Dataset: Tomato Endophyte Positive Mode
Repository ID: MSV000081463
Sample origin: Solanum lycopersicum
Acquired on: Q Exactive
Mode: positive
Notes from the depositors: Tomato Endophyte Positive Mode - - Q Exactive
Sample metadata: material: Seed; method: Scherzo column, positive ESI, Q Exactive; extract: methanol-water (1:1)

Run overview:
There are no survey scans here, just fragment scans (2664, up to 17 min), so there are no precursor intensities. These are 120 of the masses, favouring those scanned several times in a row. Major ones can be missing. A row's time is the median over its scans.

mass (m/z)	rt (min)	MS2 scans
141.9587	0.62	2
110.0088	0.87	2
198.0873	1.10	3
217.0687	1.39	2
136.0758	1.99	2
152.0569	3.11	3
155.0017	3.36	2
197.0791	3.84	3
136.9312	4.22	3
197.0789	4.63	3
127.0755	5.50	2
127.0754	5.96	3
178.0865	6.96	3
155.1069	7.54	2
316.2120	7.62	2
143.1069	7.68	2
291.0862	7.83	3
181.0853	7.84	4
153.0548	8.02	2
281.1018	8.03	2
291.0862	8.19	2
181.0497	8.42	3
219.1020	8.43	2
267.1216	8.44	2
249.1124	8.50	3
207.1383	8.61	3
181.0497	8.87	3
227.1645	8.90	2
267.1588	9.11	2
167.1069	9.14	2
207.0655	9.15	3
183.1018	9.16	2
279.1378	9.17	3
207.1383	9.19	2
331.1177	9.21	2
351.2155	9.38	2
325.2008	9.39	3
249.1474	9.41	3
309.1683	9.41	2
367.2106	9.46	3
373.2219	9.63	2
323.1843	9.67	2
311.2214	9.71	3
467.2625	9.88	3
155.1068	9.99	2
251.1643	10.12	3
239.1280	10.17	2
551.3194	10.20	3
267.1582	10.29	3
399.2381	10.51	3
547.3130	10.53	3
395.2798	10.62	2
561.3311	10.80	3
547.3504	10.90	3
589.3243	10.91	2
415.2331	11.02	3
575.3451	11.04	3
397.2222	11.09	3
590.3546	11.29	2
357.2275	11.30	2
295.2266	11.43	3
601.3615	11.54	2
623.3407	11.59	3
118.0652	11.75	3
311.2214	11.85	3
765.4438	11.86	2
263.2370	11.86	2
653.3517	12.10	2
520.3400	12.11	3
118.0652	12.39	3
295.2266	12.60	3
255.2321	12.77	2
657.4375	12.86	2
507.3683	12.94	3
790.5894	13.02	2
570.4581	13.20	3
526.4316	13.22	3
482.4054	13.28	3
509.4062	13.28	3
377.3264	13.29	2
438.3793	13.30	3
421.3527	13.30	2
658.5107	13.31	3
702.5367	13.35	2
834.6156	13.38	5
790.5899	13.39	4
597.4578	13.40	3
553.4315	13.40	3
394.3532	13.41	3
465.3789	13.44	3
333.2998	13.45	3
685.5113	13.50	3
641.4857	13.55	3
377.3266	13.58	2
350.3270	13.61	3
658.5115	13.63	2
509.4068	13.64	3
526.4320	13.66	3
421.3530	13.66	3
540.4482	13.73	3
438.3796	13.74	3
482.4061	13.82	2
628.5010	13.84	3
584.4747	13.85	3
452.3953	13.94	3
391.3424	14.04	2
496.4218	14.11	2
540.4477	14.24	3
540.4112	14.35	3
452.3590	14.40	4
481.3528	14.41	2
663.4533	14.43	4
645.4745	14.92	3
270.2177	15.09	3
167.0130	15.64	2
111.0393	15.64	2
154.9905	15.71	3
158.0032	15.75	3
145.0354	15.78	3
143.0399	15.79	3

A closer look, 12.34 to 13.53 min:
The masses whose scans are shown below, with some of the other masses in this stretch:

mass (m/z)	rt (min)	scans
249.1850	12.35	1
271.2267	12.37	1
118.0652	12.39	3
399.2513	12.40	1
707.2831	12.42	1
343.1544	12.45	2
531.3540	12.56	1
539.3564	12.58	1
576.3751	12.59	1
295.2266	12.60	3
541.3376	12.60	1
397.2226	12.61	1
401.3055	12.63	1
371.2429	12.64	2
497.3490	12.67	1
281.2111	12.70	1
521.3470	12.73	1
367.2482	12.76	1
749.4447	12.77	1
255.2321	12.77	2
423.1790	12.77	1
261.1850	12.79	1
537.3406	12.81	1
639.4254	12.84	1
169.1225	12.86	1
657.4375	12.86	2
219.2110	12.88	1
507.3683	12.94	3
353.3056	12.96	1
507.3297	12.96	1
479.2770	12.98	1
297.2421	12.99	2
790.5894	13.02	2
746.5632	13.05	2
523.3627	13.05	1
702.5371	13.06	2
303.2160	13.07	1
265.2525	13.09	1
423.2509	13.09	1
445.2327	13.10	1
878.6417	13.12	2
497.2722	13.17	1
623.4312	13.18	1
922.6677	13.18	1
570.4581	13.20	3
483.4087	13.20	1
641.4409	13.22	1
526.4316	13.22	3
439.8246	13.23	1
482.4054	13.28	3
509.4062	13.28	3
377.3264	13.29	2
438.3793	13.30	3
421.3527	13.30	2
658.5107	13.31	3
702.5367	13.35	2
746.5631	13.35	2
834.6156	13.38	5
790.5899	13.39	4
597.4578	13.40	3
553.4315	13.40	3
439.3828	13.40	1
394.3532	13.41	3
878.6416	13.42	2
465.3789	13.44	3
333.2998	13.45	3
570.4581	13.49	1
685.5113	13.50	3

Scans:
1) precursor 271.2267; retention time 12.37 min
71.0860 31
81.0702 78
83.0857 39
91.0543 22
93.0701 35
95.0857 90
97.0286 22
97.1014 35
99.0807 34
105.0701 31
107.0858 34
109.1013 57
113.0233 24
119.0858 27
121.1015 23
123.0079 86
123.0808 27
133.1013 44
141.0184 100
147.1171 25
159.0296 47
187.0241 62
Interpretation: Ion formula probably C16H31O3+. (p = 0.83).
Peak assignments: 71.0860 C5H11+; 81.0702 C6H9+ loss of C10H22O3; 83.0857 C6H11+ loss of C10H20O3; 91.0543 C7H7+; 93.0701 C7H9+; 95.0857 C7H11+ loss of C9H20O3; 97.0286 C5H5O2+; 97.1014 C7H13+ loss of C9H18O3; 99.0807 C6H11O+ loss of C10H20O2; 105.0701 C8H9+; 107.0858 C8H11+; 109.1013 C8H13+ loss of C8H18O3; 119.0858 C9H11+; 121.1015 C9H13+; 123.0808 C8H11O+; 133.1013 C10H13+; 147.1171 C11H15+

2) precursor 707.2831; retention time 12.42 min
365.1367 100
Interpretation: Ion formula probably C40H44NaO10+. (p = 0.90).
Peak assignments: 365.1367 C20H22NaO5+

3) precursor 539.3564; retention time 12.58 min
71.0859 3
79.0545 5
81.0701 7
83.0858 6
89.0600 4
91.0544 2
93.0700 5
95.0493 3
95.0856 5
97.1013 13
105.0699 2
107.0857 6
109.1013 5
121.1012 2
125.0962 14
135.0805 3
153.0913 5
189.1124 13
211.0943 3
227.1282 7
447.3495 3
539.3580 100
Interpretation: Formula candidates: C30H51O8+, score 0.64; C28H52NaO8+, score 0.15; C25H51N2O10+, score 0.12. Assuming C30H51O8+: fragments: 447.3495 C28H47O4+, 227.1282 C12H19O4+, 189.1124 C9H17O4+, 153.0913 C9H13O2+, 135.0805 C9H11O+, 125.0962 C8H13O+, 121.1012 C9H13+, 109.1013 C8H13+, 107.0857 C8H11+, 105.0699 C8H9+, 97.1013 C7H13+, 95.0856 C7H11+, 95.0493 C6H7O+, 93.0700 C7H9+, 91.0544 C7H7+, 83.0858 C6H11+, 81.0701 C6H9+, 79.0545 C6H7+, 71.0859 C5H11+.

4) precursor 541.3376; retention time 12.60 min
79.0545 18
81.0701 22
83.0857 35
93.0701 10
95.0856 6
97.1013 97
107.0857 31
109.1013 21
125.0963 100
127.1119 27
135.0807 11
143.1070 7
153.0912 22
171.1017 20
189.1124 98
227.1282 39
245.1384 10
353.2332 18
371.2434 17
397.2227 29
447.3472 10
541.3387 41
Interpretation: Ion formula probably C29H49O9+. (p = 0.59).
Peak assignments: 79.0545 C6H7+; 81.0701 C6H9+; 83.0857 C6H11+; 93.0701 C7H9+; 95.0856 C7H11+; 97.1013 C7H13+; 107.0857 C8H11+; 109.1013 C8H13+; 125.0963 C8H13O+; 127.1119 C8H15O+; 135.0807 C9H11O+; 143.1070 C8H15O2+; 153.0912 C9H13O2+; 171.1017 C9H15O3+; 189.1124 C9H17O4+; 227.1282 C12H19O4+; 245.1384 C12H21O5+; 353.2332 C20H33O5+ loss of C9H16O4; 371.2434 C20H35O6+ loss of C9H14O3; 397.2227 C21H33O7+ loss of C8H16O2; 541.3387 C29H49O9+ precursor

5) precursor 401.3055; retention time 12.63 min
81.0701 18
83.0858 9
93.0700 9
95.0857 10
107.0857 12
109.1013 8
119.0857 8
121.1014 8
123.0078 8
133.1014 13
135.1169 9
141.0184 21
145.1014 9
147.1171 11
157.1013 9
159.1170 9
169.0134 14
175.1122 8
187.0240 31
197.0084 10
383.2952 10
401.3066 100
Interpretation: Ion formula probably C26H41O3+. (p = 0.86).
Structure candidates for C26H40O3 [M+H]+, most likely first: Inecalcitol, CC(CC#CC(C)(C)O)C1CCC2C(=CC=C3CC(O)CC(O)C3)CCCC21C (17%); other (83%)
Peak assignments: 81.0701 C6H9+; 83.0858 C6H11+; 93.0700 C7H9+; 95.0857 C7H11+; 107.0857 C8H11+; 109.1013 C8H13+; 119.0857 C9H11+; 121.1014 C9H13+; 133.1014 C10H13+; 135.1169 C10H15+; 145.1014 C11H13+; 147.1171 C11H15+; 157.1013 C12H13+; 159.1170 C12H15+; 175.1122 C12H15O+; 383.2952 C26H39O2+ loss of H2O; 401.3066 C26H41O3+ precursor

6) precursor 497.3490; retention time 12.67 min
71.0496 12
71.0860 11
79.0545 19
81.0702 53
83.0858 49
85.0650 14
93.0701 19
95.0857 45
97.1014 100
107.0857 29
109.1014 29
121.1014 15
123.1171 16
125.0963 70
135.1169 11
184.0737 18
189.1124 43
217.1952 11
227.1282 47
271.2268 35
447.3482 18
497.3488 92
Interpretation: Low-mass fragments fit 135.1169 C10H15+, 125.0963 C8H13O+, 123.1171 C9H15+, 121.1014 C9H13+, 109.1014 C8H13+, 107.0857 C8H11+, 97.1014 C7H13+, 95.0857 C7H11+, 93.0701 C7H9+, 85.0650 C5H9O+, 83.0858 C6H11+, 81.0702 C6H9+, 79.0545 C6H7+, 71.0860 C5H11+, 71.0496 C4H7O+. Formula candidates: C28H49O7+, score 0.48.

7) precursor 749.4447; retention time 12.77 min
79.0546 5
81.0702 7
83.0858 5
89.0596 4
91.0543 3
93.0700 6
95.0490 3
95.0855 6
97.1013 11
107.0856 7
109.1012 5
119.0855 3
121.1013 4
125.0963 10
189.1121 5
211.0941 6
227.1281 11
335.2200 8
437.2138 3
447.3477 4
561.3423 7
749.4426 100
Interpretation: Low-mass fragments fit 125.0963 C8H13O+, 121.1013 C9H13+, 119.0855 C9H11+, 109.1012 C8H13+, 107.0856 C8H11+, 97.1013 C7H13+, 95.0855 C7H11+, 95.0490 C6H7O+, 93.0700 C7H9+, 91.0543 C7H7+, 89.0596 C4H9O2+, 83.0858 C6H11+, 81.0702 C6H9+, 79.0546 C6H7+. Often a marker: 91.0543 (benzyl or tropylium), 89.0596 (polyethylene glycol unit); isomers are possible. Formula candidates: C39H66NaO12+, score 0.46.

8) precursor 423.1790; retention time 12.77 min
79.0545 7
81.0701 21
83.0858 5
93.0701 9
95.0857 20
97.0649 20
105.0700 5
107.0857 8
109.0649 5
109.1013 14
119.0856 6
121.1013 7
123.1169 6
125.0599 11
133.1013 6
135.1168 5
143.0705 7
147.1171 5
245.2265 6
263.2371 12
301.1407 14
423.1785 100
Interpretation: Ion formula probably C25H27O6+. This scan alone may not settle the call. (p = 0.67).
Peak assignments: 79.0545 C6H7+; 81.0701 C6H9+; 83.0858 C6H11+; 93.0701 C7H9+; 95.0857 C7H11+; 97.0649 C6H9O+; 105.0700 C8H9+; 107.0857 C8H11+; 109.0649 C7H9O+; 109.1013 C8H13+; 119.0856 C9H11+; 121.1013 C9H13+; 123.1169 C9H15+; 125.0599 C7H9O2+; 133.1013 C10H13+; 135.1168 C10H15+; 143.0705 C7H11O3+; 147.1171 C11H15+; 423.1785 C25H27O6+ precursor

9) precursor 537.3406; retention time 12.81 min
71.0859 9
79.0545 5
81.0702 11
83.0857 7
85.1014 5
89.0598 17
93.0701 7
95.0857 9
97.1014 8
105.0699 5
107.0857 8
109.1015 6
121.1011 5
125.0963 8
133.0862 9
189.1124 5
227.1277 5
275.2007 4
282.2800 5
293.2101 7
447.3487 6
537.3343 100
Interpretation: Formula candidates: C30H49O8+, score 0.64; C28H50NaO8+, score 0.23. Assuming C30H49O8+: assigned product ions: 447.3487 C28H47O4+, 275.2007 C18H27O2+, 227.1277 C12H19O4+, 189.1124 C9H17O4+, 125.0963 C8H13O+, 121.1011 C9H13+, 109.1015 C8H13+, 107.0857 C8H11+, 105.0699 C8H9+, 97.1014 C7H13+, 95.0857 C7H11+, 93.0701 C7H9+, 85.1014 C6H13+, 83.0857 C6H11+, 81.0702 C6H9+, 79.0545 C6H7+, 71.0859 C5H11+.

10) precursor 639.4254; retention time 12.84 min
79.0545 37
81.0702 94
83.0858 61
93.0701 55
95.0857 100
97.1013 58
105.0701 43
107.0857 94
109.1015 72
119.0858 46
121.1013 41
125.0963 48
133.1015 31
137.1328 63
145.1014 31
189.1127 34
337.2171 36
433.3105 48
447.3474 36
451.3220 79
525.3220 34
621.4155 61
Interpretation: Mass differences fit H2O to 621.4155. Formula candidates: C39H59O7+, score 0.88. Top candidate: [M+H]+ of C39H58O7. Assuming C39H59O7+: peaks explained: 621.4155 C39H57O6+, 525.3220 C32H45O6+, 451.3220 C30H43O3+, 447.3474 C28H47O4+, 433.3105 C30H41O2+, 337.2171 C23H29O2+, 189.1127 C9H17O4+, 145.1014 C11H13+, 137.1328 C10H17+, 133.1015 C10H13+, 125.0963 C8H13O+, 121.1013 C9H13+, 119.0858 C9H11+, 109.1015 C8H13+, 107.0857 C8H11+, 105.0701 C8H9+, 97.1013 C7H13+, 95.0857 C7H11+, 93.0701 C7H9+, 83.0858 C6H11+, 81.0702 C6H9+, 79.0545 C6H7+. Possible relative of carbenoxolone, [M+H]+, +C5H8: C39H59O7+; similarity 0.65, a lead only.

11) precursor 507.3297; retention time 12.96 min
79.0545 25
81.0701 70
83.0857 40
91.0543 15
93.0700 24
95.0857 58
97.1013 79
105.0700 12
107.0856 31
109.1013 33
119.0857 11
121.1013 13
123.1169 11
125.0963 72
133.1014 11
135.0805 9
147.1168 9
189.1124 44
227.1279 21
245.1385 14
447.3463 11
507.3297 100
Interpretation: C27H48NaO7+; most likely C27H48O7 as [M+Na]+. No structure assigned. This ion alone may not settle the call. (p = 0.82).
Peak assignments: 79.0545 C6H7+; 81.0701 C6H9+; 83.0857 C6H11+; 91.0543 C7H7+; 93.0700 C7H9+; 95.0857 C7H11+; 97.1013 C7H13+; 105.0700 C8H9+; 107.0856 C8H11+; 109.1013 C8H13+; 119.0857 C9H11+; 121.1013 C9H13+; 123.1169 C9H15+; 125.0963 C8H13O+; 133.1014 C10H13+; 135.0805 C9H11O+; 147.1168 C11H15+; 189.1124 C9H17O4+; 227.1279 C12H19O4+; 245.1385 C12H21O5+; 507.3297 C27H48NaO7+ precursor

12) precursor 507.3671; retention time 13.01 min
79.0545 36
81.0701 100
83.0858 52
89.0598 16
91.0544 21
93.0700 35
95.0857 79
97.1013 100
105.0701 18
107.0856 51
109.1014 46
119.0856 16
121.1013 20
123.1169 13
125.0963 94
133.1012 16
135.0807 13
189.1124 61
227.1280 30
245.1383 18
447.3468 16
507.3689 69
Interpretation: Ion formula probably C30H51O6+.
Peak assignments: 79.0545 C6H7+; 81.0701 C6H9+; 83.0858 C6H11+; 91.0544 C7H7+; 93.0700 C7H9+; 95.0857 C7H11+; 97.1013 C7H13+; 105.0701 C8H9+; 107.0856 C8H11+; 109.1014 C8H13+; 119.0856 C9H11+; 121.1013 C9H13+; 123.1169 C9H15+; 125.0963 C8H13O+; 133.1012 C10H13+; 135.0807 C9H11O+; 189.1124 C9H17O4+; 227.1280 C12H19O4+; 245.1383 C12H21O5+; 447.3468 C28H47O4+ loss of C2H4O2; 507.3689 C30H51O6+ precursor

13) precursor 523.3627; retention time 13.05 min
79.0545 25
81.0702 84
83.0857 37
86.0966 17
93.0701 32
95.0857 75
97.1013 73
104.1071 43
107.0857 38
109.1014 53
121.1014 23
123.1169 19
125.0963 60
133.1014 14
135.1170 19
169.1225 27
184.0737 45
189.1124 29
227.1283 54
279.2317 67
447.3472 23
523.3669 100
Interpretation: Low-mass fragments fit 169.1225 C10H17O2+, 135.1170 C10H15+, 133.1014 C10H13+, 125.0963 C8H13O+, 123.1169 C9H15+, 121.1014 C9H13+, 109.1014 C8H13+, 107.0857 C8H11+, 104.1071 C5H14NO+, 97.1013 C7H13+, 95.0857 C7H11+, 93.0701 C7H9+, 86.0966 C5H12N+, 83.0857 C6H11+, 81.0702 C6H9+, 79.0545 C6H7+. Often a marker: 104.1071 (choline); isomers are possible.

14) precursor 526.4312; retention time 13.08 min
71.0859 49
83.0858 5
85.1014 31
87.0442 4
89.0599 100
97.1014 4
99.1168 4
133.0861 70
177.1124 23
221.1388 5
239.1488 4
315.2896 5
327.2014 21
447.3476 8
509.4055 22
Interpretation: C27H60NO8+; most likely C27H56O8 as [M+NH4]+. No structure assigned. (p = 0.87). Class: Organooxygen compounds.
Structure candidates for C27H56O8 [M+NH4]+, most likely first: CCCCCCCCCCCCCOCCOCCOCCOCCOCCOCCOCCO (11%); CC(C)CCCCCCCCCCOCCOCCOCCOCCOCCOCCOCCO (7%); other (82%)
Peak assignments: 71.0859 C5H11+; 83.0858 C6H11+; 85.1014 C6H13+; 87.0442 C4H7O2+; 97.1014 C7H13+; 99.1168 C7H15+; 239.1488 C10H23O6+; 327.2014 C14H31O8+ loss of C13H29N; 509.4055 C27H57O8+ loss of NH3

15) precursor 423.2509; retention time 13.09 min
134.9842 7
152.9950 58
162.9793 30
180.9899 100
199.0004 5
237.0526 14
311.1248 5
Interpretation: [M+H]+ of C20H39O7P; best candidate, uncertain: dibutyl 2-dibutoxyphosphorylbutanedioate, CCCCOC(=O)CC(C(=O)OCCCC)P(=O)(OCCCC)OCCCC. (p = 0.63). Class: Organic phosphonic acids and derivatives.
Structure candidates for C20H39O7P [M+H]+, most likely first: dibutyl 2-dibutoxyphosphorylbutanedioate, CCCCOC(=O)CC(C(=O)OCCCC)P(=O)(OCCCC)OCCCC (63%); other (37%)
Peak assignments: 134.9842 C3H4O4P+; 152.9950 C3H6O5P+; 162.9793 C4H4O5P+; 180.9899 C4H6O6P+; 199.0004 C4H8O7P+; 237.0526 C8H14O6P+ loss of C12H26O; 311.1248 C12H24O7P+ loss of C8H16

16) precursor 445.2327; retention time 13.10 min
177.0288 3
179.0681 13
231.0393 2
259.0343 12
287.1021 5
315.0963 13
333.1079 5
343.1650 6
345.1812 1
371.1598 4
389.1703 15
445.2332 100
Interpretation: Appears at about the same time as scan 15, and the two masses fit one molecule, C20H39O7P, as [M+H]+ there and [M+Na]+ here. [M+Na]+ of C20H39O7P; best candidate, uncertain: dibutyl 2-dibutoxyphosphorylbutanedioate, CCCCOC(=O)CC(C(=O)OCCCC)P(=O)(OCCCC)OCCCC. (p = 0.54). Class: Organic phosphonic acids and derivatives.
Structure candidates for C20H39O7P [M+Na]+, most likely first: dibutyl 2-dibutoxyphosphorylbutanedioate, CCCCOC(=O)CC(C(=O)OCCCC)P(=O)(OCCCC)OCCCC (54%); CC(C)COC(=O)CC(C(=O)OCC(C)C)P(=O)(OCC(C)C)OCC(C)C (in silico) (6%); other (40%)
Peak assignments: 177.0288 C4H11NaO4P+; 179.0681 C8H12NaO3+; 231.0393 C7H13NaO5P+; 259.0343 C8H13NaO6P+ loss of C12H26O; 287.1021 C11H21NaO5P+ loss of C9H18O2; 315.0963 C12H21NaO6P+ loss of C8H18O; 333.1079 C12H23NaO7P+ loss of C8H16; 343.1650 C15H29NaO5P+ loss of C5H10O2; 345.1812 C15H31NaO5P+ loss of C5H8O2; 371.1598 C16H29NaO6P+ loss of C4H10O; 389.1703 C16H31NaO7P+ loss of C4H8; 445.2332 C20H39NaO7P+ precursor

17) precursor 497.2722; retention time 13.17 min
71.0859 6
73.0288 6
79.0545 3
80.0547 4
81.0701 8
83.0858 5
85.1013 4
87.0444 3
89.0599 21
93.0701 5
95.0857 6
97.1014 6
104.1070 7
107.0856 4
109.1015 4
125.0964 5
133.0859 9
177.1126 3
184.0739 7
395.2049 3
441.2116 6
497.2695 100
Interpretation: Low-mass fragments fit 133.0859 C6H13O3+, 125.0964 C8H13O+, 109.1015 C8H13+, 107.0856 C8H11+, 104.1070 C5H14NO+, 97.1014 C7H13+, 95.0857 C7H11+, 93.0701 C7H9+, 89.0599 C4H9O2+, 87.0444 C4H7O2+, 85.1013 C6H13+, 83.0858 C6H11+, 81.0701 C6H9+, 79.0545 C6H7+, 73.0288 C3H5O2+, 71.0859 C5H11+. Often a marker: 133.0859 (polyethylene glycol unit), 104.1070 (choline), 89.0599 (polyethylene glycol unit); isomers are possible.

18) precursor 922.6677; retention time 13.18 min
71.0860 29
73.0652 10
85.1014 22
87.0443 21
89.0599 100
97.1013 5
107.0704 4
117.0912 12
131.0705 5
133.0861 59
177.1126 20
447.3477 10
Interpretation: C45H96NO17+; most likely C45H92O17 as [M+NH4]+. No structure assigned. (p = 0.85). Class: Organooxygen compounds.
Structure candidates for C45H92O17 [M+NH4]+, most likely first: CCCCCCCCCCCCCOCCOCCOCCOCCOCCOCCOCCOCCOCCOCCOCCOCCOCCOCCOCCOCCO (41%); CC(C)CCCCCCCCCCOCCOCCOCCOCCOCCOCCOCCOCCOCCOCCOCCOCCOCCOCCOCCOCCO (3%); other (56%)
Peak assignments: 71.0860 C5H11+; 73.0652 C4H9O+; 85.1014 C6H13+; 87.0443 C4H7O2+; 89.0599 C4H9O2+; 97.1013 C7H13+; 107.0704 C4H11O3+; 117.0912 C6H13O2+; 131.0705 C6H11O3+; 133.0861 C6H13O3+; 177.1126 C8H17O4+; 447.3477 C28H47O4+

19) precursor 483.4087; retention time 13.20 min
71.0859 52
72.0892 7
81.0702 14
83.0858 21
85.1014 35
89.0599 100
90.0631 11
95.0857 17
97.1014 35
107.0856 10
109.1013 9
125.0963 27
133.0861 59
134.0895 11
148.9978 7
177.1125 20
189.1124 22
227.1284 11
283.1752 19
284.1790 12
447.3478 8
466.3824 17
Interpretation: C25H56NO7+; most likely C25H52O7 as [M+NH4]+. No structure assigned. (p = 0.81) Class: Organooxygen compounds. What was isolated is the M+1 isotope of that ion.

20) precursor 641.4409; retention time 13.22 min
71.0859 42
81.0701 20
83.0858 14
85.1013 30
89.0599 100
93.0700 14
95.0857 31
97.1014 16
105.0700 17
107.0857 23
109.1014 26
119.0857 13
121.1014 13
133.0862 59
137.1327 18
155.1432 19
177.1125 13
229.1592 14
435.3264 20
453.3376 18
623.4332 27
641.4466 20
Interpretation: Ion formula probably C39H61O7+. This ion alone may not settle the call. (p = 0.85).
Peak assignments: 71.0859 C5H11+; 81.0701 C6H9+; 83.0858 C6H11+; 85.1013 C6H13+; 93.0700 C7H9+; 95.0857 C7H11+; 97.1014 C7H13+; 105.0700 C8H9+; 107.0857 C8H11+; 109.1014 C8H13+; 119.0857 C9H11+; 121.1014 C9H13+; 137.1327 C10H17+; 155.1432 C10H19O+; 229.1592 C16H21O+; 435.3264 C30H43O2+; 453.3376 C30H45O3+ loss of C9H16O4; 623.4332 C39H59O6+ loss of H2O; 641.4466 C39H61O7+ precursor

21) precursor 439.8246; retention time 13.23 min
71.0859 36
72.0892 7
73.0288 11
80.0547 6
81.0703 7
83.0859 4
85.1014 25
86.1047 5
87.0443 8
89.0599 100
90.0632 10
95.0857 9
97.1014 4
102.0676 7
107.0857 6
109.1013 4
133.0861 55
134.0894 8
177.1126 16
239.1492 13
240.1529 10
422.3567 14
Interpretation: Low-mass fragments fit 133.0861 C6H13O3+, 107.0857 C8H11+, 95.0857 C7H11+, 89.0599 C4H9O2+, 87.0443 C4H7O2+, 85.1014 C6H13+, 81.0703 C6H9+, 73.0288 C3H5O2+, 71.0859 C5H11+. Often a marker: 133.0861 (polyethylene glycol unit), 89.0599 (polyethylene glycol unit); isomers are possible.

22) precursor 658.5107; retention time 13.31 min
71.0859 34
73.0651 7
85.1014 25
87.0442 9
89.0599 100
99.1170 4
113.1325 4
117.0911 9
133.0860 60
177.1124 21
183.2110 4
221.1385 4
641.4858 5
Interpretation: [M+NH4]+ of C33H68O11; a weak lead is C13-Alcohol-10-ethoxylate, CCCCCCCCCCCCCOCCOCCOCCOCCOCCOCCOCCOCCOCCOCCO or something close to it. (p = 0.53). Class: Organooxygen compounds.
Structure candidates for C33H68O11 [M+NH4]+, most likely first: C13-Alcohol-10-ethoxylate, CCCCCCCCCCCCCOCCOCCOCCOCCOCCOCCOCCOCCOCCOCCO (38%); CC(C)CCCCCCCCCCOCCOCCOCCOCCOCCOCCOCCOCCOCCOCCO (4%); other (58%)
Peak assignments: 71.0859 C5H11+; 73.0651 C4H9O+; 85.1014 C6H13+; 87.0442 C4H7O2+; 89.0599 C4H9O2+; 99.1170 C7H15+; 113.1325 C8H17+; 117.0911 C6H13O2+; 133.0860 C6H13O3+; 177.1124 C8H17O4+; 183.2110 C13H27+; 221.1385 C10H21O5+; 641.4858 C33H69O11+ loss of NH3

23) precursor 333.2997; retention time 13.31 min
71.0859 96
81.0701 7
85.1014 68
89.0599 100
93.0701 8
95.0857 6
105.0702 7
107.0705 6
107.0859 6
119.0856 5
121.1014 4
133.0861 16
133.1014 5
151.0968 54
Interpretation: [M+H]+ of C19H40O4; a weak lead is 2-[2-(2-tridecoxyethoxy)ethoxy]ethanol, CCCCCCCCCCCCCOCCOCCOCCO or something close to it. (p = 0.60). Class: Organooxygen compounds.
Peak assignments: 71.0859 C5H11+; 81.0701 C6H9+; 85.1014 C6H13+; 93.0701 C7H9+; 95.0857 C7H11+; 105.0702 C8H9+; 107.0705 C4H11O3+; 107.0859 C8H11+; 119.0856 C9H11+; 121.1014 C9H13+; 133.1014 C10H13+; 151.0968 C6H15O4+ loss of C13H26

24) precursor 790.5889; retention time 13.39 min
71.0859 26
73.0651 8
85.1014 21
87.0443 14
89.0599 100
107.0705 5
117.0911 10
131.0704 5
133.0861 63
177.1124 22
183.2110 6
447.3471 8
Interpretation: C39H84NO14+; most likely C39H80O14 as [M+NH4]+. No structure assigned. (p = 0.88). Class: Organooxygen compounds.
Structure candidates for C39H80O14 [M+NH4]+, most likely first: CCCCCCCCCCCCCOCCOCCOCCOCCOCCOCCOCCOCCOCCOCCOCCOCCOCCO (26%); CC(C)CCCCCCCCCCOCCOCCOCCOCCOCCOCCOCCOCCOCCOCCOCCOCCOCCO (5%); other (69%)
Peak assignments: 71.0859 C5H11+; 73.0651 C4H9O+; 85.1014 C6H13+; 87.0443 C4H7O2+; 89.0599 C4H9O2+; 107.0705 C4H11O3+; 117.0911 C6H13O2+; 131.0704 C6H11O3+; 133.0861 C6H13O3+; 177.1124 C8H17O4+; 183.2110 C13H27+

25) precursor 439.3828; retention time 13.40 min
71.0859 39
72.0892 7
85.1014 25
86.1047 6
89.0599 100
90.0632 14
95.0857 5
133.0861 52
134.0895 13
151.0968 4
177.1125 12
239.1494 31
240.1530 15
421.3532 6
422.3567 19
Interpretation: C23H52NO6+; most likely C23H48O6 as [M+NH4]+. No structure assigned. What was isolated is the M+1 isotope of that ion. (p = 0.92)

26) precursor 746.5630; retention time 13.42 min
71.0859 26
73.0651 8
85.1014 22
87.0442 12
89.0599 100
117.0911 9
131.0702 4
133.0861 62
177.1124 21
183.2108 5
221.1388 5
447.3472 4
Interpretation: [M+NH4]+ of C37H76O13; a weak lead is CCCCCCCCCCCCCOCCOCCOCCOCCOCCOCCOCCOCCOCCOCCOCCOCCO or something close to it. (p = 0.50).
Structure candidates for C37H76O13 [M+NH4]+, most likely first: CCCCCCCCCCCCCOCCOCCOCCOCCOCCOCCOCCOCCOCCOCCOCCOCCO (37%); CC(C)CCCCCCCCCCOCCOCCOCCOCCOCCOCCOCCOCCOCCOCCOCCOCCO (4%); other (59%)
Peak assignments: 71.0859 C5H11+; 73.0651 C4H9O+; 85.1014 C6H13+; 87.0442 C4H7O2+; 89.0599 C4H9O2+; 117.0911 C6H13O2+; 131.0702 C6H11O3+; 133.0861 C6H13O3+; 177.1124 C8H17O4+; 183.2108 C13H27+; 221.1388 C10H21O5+

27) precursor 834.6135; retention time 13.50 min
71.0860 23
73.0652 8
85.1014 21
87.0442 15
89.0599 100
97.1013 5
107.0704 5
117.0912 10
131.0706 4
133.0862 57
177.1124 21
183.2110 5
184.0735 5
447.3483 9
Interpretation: [M+NH4]+ of C41H84O15; a weak lead is CCCCCCCCCCCCCOCCOCCOCCOCCOCCOCCOCCOCCOCCOCCOCCOCCOCCOCCO or something close to it. (p = 0.51). Class: Organooxygen compounds.
Structure candidates for C41H84O15 [M+NH4]+, most likely first: CCCCCCCCCCCCCOCCOCCOCCOCCOCCOCCOCCOCCOCCOCCOCCOCCOCCOCCO (37%); CC(C)CCCCCCCCCCOCCOCCOCCOCCOCCOCCOCCOCCOCCOCCOCCOCCOCCOCCO (5%); other (58%)
Peak assignments: 71.0860 C5H11+; 73.0652 C4H9O+; 85.1014 C6H13+; 87.0442 C4H7O2+; 89.0599 C4H9O2+; 97.1013 C7H13+; 107.0704 C4H11O3+; 117.0912 C6H13O2+; 131.0706 C6H11O3+; 133.0862 C6H13O3+; 177.1124 C8H17O4+; 183.2110 C13H27+; 447.3483 C28H47O4+

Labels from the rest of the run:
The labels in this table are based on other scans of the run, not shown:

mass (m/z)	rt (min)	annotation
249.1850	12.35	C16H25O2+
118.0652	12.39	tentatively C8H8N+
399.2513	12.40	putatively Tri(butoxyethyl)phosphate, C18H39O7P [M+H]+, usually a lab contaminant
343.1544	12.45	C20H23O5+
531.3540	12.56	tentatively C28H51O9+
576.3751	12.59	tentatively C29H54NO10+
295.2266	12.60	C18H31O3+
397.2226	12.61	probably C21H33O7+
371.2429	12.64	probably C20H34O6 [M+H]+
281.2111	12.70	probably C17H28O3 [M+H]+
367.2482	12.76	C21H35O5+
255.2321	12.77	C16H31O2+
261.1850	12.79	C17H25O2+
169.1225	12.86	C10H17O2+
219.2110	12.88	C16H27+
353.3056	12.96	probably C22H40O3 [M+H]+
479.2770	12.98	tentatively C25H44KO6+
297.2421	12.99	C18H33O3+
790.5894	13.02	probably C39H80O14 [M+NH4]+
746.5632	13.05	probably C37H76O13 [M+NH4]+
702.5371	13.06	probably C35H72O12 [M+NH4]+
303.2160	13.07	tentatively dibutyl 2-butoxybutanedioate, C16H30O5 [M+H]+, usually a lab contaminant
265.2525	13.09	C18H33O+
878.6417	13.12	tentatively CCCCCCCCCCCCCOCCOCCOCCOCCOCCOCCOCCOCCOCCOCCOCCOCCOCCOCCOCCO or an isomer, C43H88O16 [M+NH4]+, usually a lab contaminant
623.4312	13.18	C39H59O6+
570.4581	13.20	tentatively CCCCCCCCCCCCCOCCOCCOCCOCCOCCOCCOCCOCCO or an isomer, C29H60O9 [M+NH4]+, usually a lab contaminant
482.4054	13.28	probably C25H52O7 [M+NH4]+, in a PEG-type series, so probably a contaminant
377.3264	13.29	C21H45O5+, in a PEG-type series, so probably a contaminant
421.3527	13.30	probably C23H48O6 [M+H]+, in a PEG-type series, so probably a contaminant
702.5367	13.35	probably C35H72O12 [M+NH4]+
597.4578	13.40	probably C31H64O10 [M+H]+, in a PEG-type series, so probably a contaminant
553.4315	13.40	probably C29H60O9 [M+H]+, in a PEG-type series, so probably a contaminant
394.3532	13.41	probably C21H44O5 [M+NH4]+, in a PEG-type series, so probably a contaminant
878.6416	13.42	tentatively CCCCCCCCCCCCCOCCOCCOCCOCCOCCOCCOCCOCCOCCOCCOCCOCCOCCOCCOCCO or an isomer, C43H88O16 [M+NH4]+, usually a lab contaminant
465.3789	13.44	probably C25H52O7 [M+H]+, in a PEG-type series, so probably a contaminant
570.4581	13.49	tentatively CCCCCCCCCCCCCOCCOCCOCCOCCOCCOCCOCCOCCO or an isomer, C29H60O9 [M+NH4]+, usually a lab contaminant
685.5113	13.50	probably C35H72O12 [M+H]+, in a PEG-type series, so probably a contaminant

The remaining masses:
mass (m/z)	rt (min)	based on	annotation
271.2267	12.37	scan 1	tentatively C16H31O3+
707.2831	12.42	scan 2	tentatively C40H44NaO10+
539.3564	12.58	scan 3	unknown
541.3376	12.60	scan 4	tentatively C29H49O9+
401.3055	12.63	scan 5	tentatively C26H41O3+
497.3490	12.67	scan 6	unknown
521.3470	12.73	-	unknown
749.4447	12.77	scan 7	unknown
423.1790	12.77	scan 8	tentatively C25H27O6+
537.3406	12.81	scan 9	unknown
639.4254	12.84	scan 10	unknown
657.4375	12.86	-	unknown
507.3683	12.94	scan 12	tentatively C30H51O6+
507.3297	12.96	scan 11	probably C27H48O7 [M+Na]+
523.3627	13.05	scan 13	unknown
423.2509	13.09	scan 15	tentatively dibutyl 2-dibutoxyphosphorylbutanedioate, C20H39O7P [M+H]+, usually a lab contaminant
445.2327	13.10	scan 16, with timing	probably [M+Na]+ of the molecule that gives 423.2509 (tentatively dibutyl 2-dibutoxyphosphorylbutanedioate), usually a lab contaminant
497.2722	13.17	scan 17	unknown
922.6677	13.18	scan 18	probably C45H92O17 [M+NH4]+
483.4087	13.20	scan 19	perhaps an isotope peak of C25H56NO7+
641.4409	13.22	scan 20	tentatively C39H61O7+
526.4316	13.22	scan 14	probably C27H56O8 [M+NH4]+, in a PEG-type series, so probably a contaminant
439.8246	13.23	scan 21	unknown
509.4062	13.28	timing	probably [M+H]+ of the molecule that gives 526.4316 (C27H56O8), in a PEG-type series, so probably a contaminant
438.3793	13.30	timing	probably [M+NH4]+ of the molecule that gives 421.3527 (C23H48O6), in a PEG-type series, so probably a contaminant
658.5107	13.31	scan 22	tentatively C13-Alcohol-10-ethoxylate or an isomer, C33H68O11 [M+NH4]+, usually a lab contaminant
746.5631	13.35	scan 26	tentatively CCCCCCCCCCCCCOCCOCCOCCOCCOCCOCCOCCOCCOCCOCCOCCOCCO or an isomer, C37H76O13 [M+NH4]+, usually a lab contaminant
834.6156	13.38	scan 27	tentatively CCCCCCCCCCCCCOCCOCCOCCOCCOCCOCCOCCOCCOCCOCCOCCOCCOCCOCCO or an isomer, C41H84O15 [M+NH4]+, usually a lab contaminant
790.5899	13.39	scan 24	probably C39H80O14 [M+NH4]+
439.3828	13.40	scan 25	perhaps an isotope peak of C23H52NO6+
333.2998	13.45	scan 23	tentatively 2-[2-(2-tridecoxyethoxy)ethoxy]ethanol or an isomer, C19H40O4 [M+H]+, usually a lab contaminant

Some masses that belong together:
- At 13.09 min, 2 masses probably come from one molecule, tentatively dibutyl 2-dibutoxyphosphorylbutanedioate (C20H39O7P), usually a lab contaminant: 423.2509 [M+H]+ and 445.2327 [M+Na]+.
- At 13.22 min, 2 masses probably come from one molecule, C27H56O8, in a PEG-type series, so probably a contaminant: 526.4316 [M+NH4]+ and 509.4062 [M+H]+.
- At 13.30 min, 2 masses probably come from one molecule, C23H48O6, in a PEG-type series, so probably a contaminant: 421.3527 [M+H]+ and 438.3793 [M+NH4]+.